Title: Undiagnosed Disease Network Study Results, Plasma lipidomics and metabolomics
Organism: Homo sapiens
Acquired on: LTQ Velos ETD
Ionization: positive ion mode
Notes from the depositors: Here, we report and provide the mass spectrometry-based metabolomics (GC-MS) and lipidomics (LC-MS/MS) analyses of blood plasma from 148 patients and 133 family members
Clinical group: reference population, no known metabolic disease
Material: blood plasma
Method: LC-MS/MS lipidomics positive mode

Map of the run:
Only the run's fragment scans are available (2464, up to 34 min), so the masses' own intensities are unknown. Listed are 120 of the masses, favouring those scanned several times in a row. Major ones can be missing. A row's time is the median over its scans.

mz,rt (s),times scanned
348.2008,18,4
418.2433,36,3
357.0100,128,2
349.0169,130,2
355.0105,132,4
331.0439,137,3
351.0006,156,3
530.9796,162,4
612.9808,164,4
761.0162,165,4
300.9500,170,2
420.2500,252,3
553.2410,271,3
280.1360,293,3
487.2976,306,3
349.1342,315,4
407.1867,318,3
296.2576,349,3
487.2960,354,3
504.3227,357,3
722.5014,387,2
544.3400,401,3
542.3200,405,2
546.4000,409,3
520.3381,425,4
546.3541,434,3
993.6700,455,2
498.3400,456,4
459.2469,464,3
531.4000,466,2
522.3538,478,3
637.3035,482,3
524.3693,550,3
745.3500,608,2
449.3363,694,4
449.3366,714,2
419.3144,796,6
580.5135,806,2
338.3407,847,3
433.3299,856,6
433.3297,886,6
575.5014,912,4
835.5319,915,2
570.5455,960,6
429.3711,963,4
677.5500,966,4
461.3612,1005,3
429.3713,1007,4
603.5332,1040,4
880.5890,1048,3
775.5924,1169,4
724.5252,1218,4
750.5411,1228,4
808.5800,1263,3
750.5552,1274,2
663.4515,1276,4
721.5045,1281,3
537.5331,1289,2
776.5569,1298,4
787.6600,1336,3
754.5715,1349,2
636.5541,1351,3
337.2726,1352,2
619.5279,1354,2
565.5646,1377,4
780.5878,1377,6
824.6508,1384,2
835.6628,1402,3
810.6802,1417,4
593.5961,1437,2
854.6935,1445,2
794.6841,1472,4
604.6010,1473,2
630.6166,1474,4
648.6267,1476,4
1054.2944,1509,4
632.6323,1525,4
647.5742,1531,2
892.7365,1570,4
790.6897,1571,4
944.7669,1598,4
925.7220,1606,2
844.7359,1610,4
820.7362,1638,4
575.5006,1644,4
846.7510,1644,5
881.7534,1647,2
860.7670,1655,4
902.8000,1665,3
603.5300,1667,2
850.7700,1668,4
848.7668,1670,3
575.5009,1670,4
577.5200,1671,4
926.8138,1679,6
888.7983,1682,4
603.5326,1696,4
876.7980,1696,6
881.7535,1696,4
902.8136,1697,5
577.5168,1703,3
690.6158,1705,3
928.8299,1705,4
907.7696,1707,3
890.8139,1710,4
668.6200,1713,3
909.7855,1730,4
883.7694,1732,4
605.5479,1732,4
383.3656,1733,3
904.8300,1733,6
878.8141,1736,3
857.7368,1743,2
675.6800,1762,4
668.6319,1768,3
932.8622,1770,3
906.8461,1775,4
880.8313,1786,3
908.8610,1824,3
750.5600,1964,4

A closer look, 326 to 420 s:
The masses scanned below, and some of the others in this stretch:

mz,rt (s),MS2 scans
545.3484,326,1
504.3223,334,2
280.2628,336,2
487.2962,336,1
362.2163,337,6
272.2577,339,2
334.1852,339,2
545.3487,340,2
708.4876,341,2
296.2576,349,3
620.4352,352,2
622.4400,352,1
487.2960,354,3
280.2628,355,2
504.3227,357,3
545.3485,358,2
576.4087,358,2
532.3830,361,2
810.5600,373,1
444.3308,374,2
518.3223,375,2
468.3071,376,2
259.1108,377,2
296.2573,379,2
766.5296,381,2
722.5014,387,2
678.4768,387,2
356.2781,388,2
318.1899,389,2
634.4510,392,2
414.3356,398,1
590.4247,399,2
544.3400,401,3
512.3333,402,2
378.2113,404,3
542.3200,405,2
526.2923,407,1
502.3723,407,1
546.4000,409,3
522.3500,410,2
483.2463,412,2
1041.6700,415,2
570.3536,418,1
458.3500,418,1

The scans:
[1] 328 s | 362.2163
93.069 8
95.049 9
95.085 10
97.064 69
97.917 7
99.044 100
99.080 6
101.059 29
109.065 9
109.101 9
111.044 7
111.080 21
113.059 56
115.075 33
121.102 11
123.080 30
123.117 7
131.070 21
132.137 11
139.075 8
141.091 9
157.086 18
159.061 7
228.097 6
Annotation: Ion C17H32NO7+, likely [M+NH4]+ of C17H28O7; structure open.
Fragment ions: 93.069 C7H9+ | 95.049 C6H7O+ | 95.085 C7H11+ | 97.064 C6H9O+ | 99.044 C5H7O2+ | 99.080 C6H11O+ | 101.059 C5H9O2+ | 109.065 C7H9O+ | 109.101 C8H13+ | 111.044 C6H7O2+ | 111.080 C7H11O+ | 113.059 C6H9O2+ | 115.075 C6H11O2+ | 121.102 C9H13+ | 123.080 C8H11O+ | 123.117 C9H15+ | 131.070 C6H11O3+ | 139.075 C8H11O2+ | 141.091 C8H13O2+ | 157.086 C8H13O3+

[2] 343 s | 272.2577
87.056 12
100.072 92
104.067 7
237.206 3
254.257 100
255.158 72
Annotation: The ion is C16H34NO2+. A better scan would help confirm this.

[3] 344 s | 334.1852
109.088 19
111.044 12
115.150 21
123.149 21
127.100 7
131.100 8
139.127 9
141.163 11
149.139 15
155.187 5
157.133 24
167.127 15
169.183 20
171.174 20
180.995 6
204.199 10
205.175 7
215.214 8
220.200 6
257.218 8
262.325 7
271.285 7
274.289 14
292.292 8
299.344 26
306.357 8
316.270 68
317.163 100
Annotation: Best ion formula, uncertain: C15H28NO7+. A better scan would help confirm this.

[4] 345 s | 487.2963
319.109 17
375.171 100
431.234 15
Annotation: [M+H]+ of C29H43O4P; best candidate, uncertain: CC(C)(C)c1cc2c(c(C(C)(C)C)c1)OP(=O)(O)Oc1c(cc(C(C)(C)C)cc1C(C)(C)C)C2. Likely class: Organic phosphoric acids and derivatives.
Possible structures for C29H43O4P [M+H]+ (probability): CC(C)(C)c1cc2c(c(C(C)(C)C)c1)OP(=O)(O)Oc1c(cc(C(C)(C)C)cc1C(C)(C)C)C2 (53%) | CC(C)(C)c1ccc2c(C(C)(C)C)c1Cc1c(C(C)(C)C)ccc(c1C(C)(C)C)OP(=O)(O)O2 (4%) | COP1(=O)Oc2c(cc(C(C)(C)C)cc2C(C)(C)C)-c2cc(C(C)(C)C)cc(C(C)(C)C)c2O1 (4%) | CC(C)(C)c1cc2c(c(C(C)(C)C)c1)Cc1c(cc(C(C)(C)C)cc1C(C)(C)C)OP(=O)(O)O2 (4%) | other (35%)
Fragment ions: 319.109 C17H20O4P+ (loss of C12H24) | 375.171 C21H28O4P+ (loss of C8H16) | 431.234 C25H36O4P+ (loss of C4H8)

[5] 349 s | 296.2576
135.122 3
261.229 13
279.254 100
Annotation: Best ion formula, uncertain: C18H34NO2+. A better scan would help confirm this.

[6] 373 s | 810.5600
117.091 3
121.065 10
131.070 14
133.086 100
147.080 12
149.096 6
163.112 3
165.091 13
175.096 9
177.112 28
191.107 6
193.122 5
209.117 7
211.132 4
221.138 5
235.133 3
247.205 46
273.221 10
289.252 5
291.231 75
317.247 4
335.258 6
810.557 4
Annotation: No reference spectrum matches. No confident formula. Fragments with one fitting formula: 165.091 C10H13O2+, 149.096 C10H13O+, 133.086 C6H13O3+, 131.070 C6H11O3+, 121.065 C8H9O+. Often a marker: 133.086 (polyethylene glycol unit); isomers are possible.

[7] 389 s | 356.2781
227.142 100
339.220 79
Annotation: The ion is C20H38NO4+. A better scan would help confirm this. Much of the strong signal is not assigned to this ion.

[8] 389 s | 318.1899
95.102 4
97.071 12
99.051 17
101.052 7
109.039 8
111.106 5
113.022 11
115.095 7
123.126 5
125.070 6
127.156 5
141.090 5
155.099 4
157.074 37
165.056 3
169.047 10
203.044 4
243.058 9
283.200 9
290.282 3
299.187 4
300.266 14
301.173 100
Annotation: The ion is C15H28NO6+. A better scan would help confirm this. Much of the strong signal is not assigned to this ion.

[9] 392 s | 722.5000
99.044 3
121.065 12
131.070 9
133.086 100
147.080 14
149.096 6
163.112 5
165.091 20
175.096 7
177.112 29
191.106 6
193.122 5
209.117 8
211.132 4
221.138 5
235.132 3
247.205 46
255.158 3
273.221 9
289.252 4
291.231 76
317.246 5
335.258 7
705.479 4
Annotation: [M+NH4]+ of C37H68O12; a weak lead is CCCCCCCCCc1ccc(OCCOCCOCCOCCOCCOCCOCCOCCOCCOCCOCCO)cc1 or something close to it. Likely class: Phenol ethers.
Possible structures for C37H68O12 [M+NH4]+ (probability): CCCCCCCCCc1ccc(OCCOCCOCCOCCOCCOCCOCCOCCOCCOCCOCCO)cc1 (39%) | CCCCCCC(C)(C)c1ccc(OCCOCCOCCOCCOCCOCCOCCOCCOCCOCCOCCO)cc1 (5%) | CCC(C)CCC(CC)c1ccc(OCCOCCOCCOCCOCCOCCOCCOCCOCCOCCOCCO)cc1 (5%) | CCCCCC(C)(CC)c1ccc(OCCOCCOCCOCCOCCOCCOCCOCCOCCOCCOCCO)cc1 (4%) | other (47%)
Fragment ions: 121.065 C8H9O+ | 131.070 C6H11O3+ | 133.086 C6H13O3+ | 147.080 C10H11O+ | 149.096 C10H13O+ | 163.112 C11H15O+ | 165.091 C10H13O2+ | 175.096 C8H15O4+ | 177.112 C8H17O4+ | 191.106 C12H15O2+ | 193.122 C12H17O2+ | 209.117 C12H17O3+ | 221.138 C10H21O5+ | 247.205 C17H27O+ | 273.221 C19H29O+ | 289.252 C20H33O+ | 291.231 C19H31O2+ | 317.246 C21H33O2+ | 335.258 C21H35O3+

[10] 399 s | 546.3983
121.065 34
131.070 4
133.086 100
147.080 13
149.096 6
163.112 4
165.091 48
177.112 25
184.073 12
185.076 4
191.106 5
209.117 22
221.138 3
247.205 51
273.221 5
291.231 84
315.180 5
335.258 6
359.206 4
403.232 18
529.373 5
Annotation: [M+NH4]+ of C29H52O8; a weak lead is CCCCCCCCCc1ccc(OCCOCCOCCOCCOCCOCCOCCO)cc1 or something close to it.
Possible structures for C29H52O8 [M+NH4]+ (probability): CCCCCCCCCc1ccc(OCCOCCOCCOCCOCCOCCOCCO)cc1 (21%) | CCCCCCC(C)(C)c1ccc(OCCOCCOCCOCCOCCOCCOCCO)cc1 (17%) | other (62%)
Fragment ions: 121.065 C8H9O+ | 147.080 C10H11O+ | 149.096 C10H13O+ | 165.091 C10H13O2+ | 191.106 C12H15O2+ | 209.117 C12H17O3+ | 247.205 C17H27O+ | 273.221 C19H29O+ | 291.231 C19H31O2+ | 315.180 C16H27O6+ | 359.206 C18H31O7+ (loss of C11H25NO) | 403.232 C20H35O8+ (loss of C9H21N) | 529.373 C29H53O8+ (loss of NH3)

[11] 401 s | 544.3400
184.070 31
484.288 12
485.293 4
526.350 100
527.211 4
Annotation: Best ion formula, uncertain: C28H51NO7P+. A better scan would help confirm this. Much of the strong signal is not assigned to this ion.

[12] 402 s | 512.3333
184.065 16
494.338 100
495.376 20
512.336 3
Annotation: The ion is C24H51NO8P+. A better scan would help confirm this. Much of the strong signal is not assigned to this ion.

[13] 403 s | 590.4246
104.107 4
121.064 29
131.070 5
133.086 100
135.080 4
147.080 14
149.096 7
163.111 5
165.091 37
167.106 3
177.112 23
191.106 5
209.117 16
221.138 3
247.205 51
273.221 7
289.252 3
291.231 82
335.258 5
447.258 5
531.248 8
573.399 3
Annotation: [M+NH4]+ of C31H56O9; a weak lead is CCCCCCCCCc1ccc(OCCOCCOCCOCCOCCOCCOCCOCCO)cc1 or something close to it. Likely class: Phenol ethers.
Possible structures for C31H56O9 [M+NH4]+ (probability): CCCCCCCCCc1ccc(OCCOCCOCCOCCOCCOCCOCCOCCO)cc1 (40%) | CCCCCCC(C)(C)c1ccc(OCCOCCOCCOCCOCCOCCOCCOCCO)cc1 (8%) | CCCCC(CCCC)c1ccc(OCCOCCOCCOCCOCCOCCOCCOCCO)cc1 (4%) | CCC(C)CCC(CC)c1ccc(OCCOCCOCCOCCOCCOCCOCCOCCO)cc1 (4%) | other (44%)
Fragment ions: 121.064 C8H9O+ | 131.070 C6H11O3+ | 147.080 C10H11O+ | 149.096 C10H13O+ | 163.111 C11H15O+ | 165.091 C10H13O2+ | 191.106 C12H15O2+ | 209.117 C12H17O3+ | 247.205 C17H27O+ | 273.221 C19H29O+ | 291.231 C19H31O2+ | 447.258 C22H39O9+ (loss of C9H21N)

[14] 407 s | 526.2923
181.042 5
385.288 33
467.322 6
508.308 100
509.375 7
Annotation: Best ion formula, uncertain: C30H36N7O2+. A better scan would help confirm this.

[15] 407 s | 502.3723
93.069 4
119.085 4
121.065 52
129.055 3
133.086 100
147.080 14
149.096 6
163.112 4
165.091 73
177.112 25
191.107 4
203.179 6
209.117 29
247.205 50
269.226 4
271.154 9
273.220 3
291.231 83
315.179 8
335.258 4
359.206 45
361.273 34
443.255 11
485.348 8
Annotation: [M+NH4]+ of C27H48O7; a weak lead is CCCCCCCCCc1ccc(OCCOCCOCCOCCOCCOCCO)cc1 or something close to it. Likely class: Benzene and substituted derivatives.
Possible structures for C27H48O7 [M+NH4]+ (probability): CCCCCCCCCc1ccc(OCCOCCOCCOCCOCCOCCO)cc1 (37%) | CCCCCCC(C)(C)c1ccc(OCCOCCOCCOCCOCCOCCO)cc1 (29%) | CCC(C)CCC(CC)c1ccc(OCCOCCOCCOCCOCCOCCO)cc1 (4%) | other (30%)
Fragment ions: 119.085 C9H11+ | 121.065 C8H9O+ | 147.080 C10H11O+ | 149.096 C10H13O+ | 165.091 C10H13O2+ | 203.179 C15H23+ | 209.117 C12H17O3+ | 247.205 C17H27O+ | 271.154 C14H23O5+ | 315.179 C16H27O6+ (loss of C11H25NO) | 359.206 C18H31O7+ (loss of C9H21N) | 485.348 C27H49O7+ (loss of NH3)

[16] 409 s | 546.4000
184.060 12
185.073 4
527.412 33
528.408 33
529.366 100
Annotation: Best ion formula, uncertain: C29H56NO8+. A better scan would help confirm this.

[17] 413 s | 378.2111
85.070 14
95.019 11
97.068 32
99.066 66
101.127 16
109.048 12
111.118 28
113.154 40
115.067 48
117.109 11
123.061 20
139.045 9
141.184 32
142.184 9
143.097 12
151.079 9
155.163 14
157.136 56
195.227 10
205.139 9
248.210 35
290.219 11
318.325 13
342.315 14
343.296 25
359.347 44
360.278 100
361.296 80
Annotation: Best ion formula, uncertain: C17H32NO8+. A better scan would help confirm this. Much of the strong signal is not assigned to this ion.

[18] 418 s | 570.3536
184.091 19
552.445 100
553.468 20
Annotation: Best ion formula, uncertain: C30H53NO7P+. A better scan would help confirm this. Much of the strong signal is not assigned to this ion.

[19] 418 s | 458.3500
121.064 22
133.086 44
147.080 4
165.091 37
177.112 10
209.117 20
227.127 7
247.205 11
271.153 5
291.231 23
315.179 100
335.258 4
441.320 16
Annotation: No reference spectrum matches. No confident formula. Fragments with one fitting formula: 133.086 C6H13O3+, 121.064 C8H9O+. Often a marker: 133.086 (polyethylene glycol unit); isomers are possible.

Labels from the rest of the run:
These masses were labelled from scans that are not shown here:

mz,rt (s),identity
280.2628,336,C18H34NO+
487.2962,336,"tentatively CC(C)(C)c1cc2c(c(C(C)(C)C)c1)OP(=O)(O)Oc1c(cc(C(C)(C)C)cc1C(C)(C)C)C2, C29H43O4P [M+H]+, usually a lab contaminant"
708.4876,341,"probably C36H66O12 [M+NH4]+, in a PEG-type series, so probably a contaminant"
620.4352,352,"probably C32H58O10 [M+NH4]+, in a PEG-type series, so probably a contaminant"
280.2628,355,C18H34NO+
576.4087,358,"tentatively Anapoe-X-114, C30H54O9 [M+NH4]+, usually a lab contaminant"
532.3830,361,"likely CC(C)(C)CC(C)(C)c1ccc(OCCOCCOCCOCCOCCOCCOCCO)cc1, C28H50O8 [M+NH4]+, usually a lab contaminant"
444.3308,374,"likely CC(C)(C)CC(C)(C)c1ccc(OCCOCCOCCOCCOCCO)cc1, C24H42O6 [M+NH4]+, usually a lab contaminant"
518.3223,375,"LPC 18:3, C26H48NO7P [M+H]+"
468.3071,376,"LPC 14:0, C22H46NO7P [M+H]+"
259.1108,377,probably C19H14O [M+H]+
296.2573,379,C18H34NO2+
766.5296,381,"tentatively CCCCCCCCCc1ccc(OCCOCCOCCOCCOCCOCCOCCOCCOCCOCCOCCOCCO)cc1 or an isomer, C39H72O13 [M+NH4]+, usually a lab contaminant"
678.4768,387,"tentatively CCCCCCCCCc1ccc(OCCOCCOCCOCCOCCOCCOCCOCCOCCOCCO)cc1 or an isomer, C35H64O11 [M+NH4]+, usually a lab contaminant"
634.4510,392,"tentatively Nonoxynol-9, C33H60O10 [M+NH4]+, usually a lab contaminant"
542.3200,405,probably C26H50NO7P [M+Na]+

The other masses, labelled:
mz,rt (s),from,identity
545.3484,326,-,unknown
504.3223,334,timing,"probably [M+NH4]+ of the molecule that gives 487.2962 (C29H43O4P), usually a lab contaminant"
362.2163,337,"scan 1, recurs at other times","probably C17H28O7 [M+NH4]+ (perhaps background, or a peak's tail)"
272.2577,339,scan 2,probably C16H34NO2+
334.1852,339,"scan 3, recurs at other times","tentatively C15H28NO7+ (perhaps background, or a peak's tail)"
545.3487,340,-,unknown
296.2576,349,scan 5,tentatively C18H34NO2+
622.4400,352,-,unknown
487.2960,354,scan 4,"tentatively CC(C)(C)c1cc2c(c(C(C)(C)C)c1)OP(=O)(O)Oc1c(cc(C(C)(C)C)cc1C(C)(C)C)C2, C29H43O4P [M+H]+, usually a lab contaminant"
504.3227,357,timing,"probably [M+NH4]+ of the molecule that gives 487.2960 (C29H43O4P), usually a lab contaminant"
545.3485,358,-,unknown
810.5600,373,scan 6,unknown
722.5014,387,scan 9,"tentatively CCCCCCCCCc1ccc(OCCOCCOCCOCCOCCOCCOCCOCCOCCOCCOCCO)cc1 or an isomer, C37H68O12 [M+NH4]+, usually a lab contaminant"
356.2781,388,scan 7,"probably C20H38NO4+ (the spectrum may be mixed), in a PEG-type series, so probably a contaminant"
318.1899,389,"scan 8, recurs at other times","probably C15H28NO6+ (the spectrum may be mixed) (perhaps background, or a peak's tail)"
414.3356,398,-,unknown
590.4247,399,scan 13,"tentatively CCCCCCCCCc1ccc(OCCOCCOCCOCCOCCOCCOCCOCCO)cc1 or an isomer, C31H56O9 [M+NH4]+, usually a lab contaminant"
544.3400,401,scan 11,tentatively C28H51NO7P+ (the spectrum may be mixed)
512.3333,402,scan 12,probably C24H51NO8P+ (the spectrum may be mixed)
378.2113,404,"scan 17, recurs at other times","tentatively C17H32NO8+ (the spectrum may be mixed) (perhaps background, or a peak's tail)"
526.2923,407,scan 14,tentatively C30H36N7O2+
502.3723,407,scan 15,"tentatively CCCCCCCCCc1ccc(OCCOCCOCCOCCOCCOCCO)cc1 or an isomer, C27H48O7 [M+NH4]+, usually a lab contaminant"
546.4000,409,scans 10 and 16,"tentatively CCCCCCCCCc1ccc(OCCOCCOCCOCCOCCOCCOCCO)cc1 or an isomer, C29H52O8 [M+NH4]+, usually a lab contaminant"
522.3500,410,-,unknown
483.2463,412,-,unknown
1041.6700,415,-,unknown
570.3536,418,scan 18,tentatively C30H53NO7P+ (the spectrum may be mixed)
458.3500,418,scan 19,unknown

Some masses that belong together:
- At 336 s, 2 masses probably come from one molecule, tentatively CC(C)(C)c1cc2c(c(C(C)(C)C)c1)OP(=O)(O)Oc1c(cc(C(C)(C)C)cc1C(C)(C)C)C2 (C29H43O4P), usually a lab contaminant: 487.2962 [M+H]+ and 504.3223 [M+NH4]+.
- At 354 s, 2 masses probably come from one molecule, tentatively CC(C)(C)c1cc2c(c(C(C)(C)C)c1)OP(=O)(O)Oc1c(cc(C(C)(C)C)cc1C(C)(C)C)C2 (C29H43O4P), usually a lab contaminant: 487.2960 [M+H]+ and 504.3227 [M+NH4]+.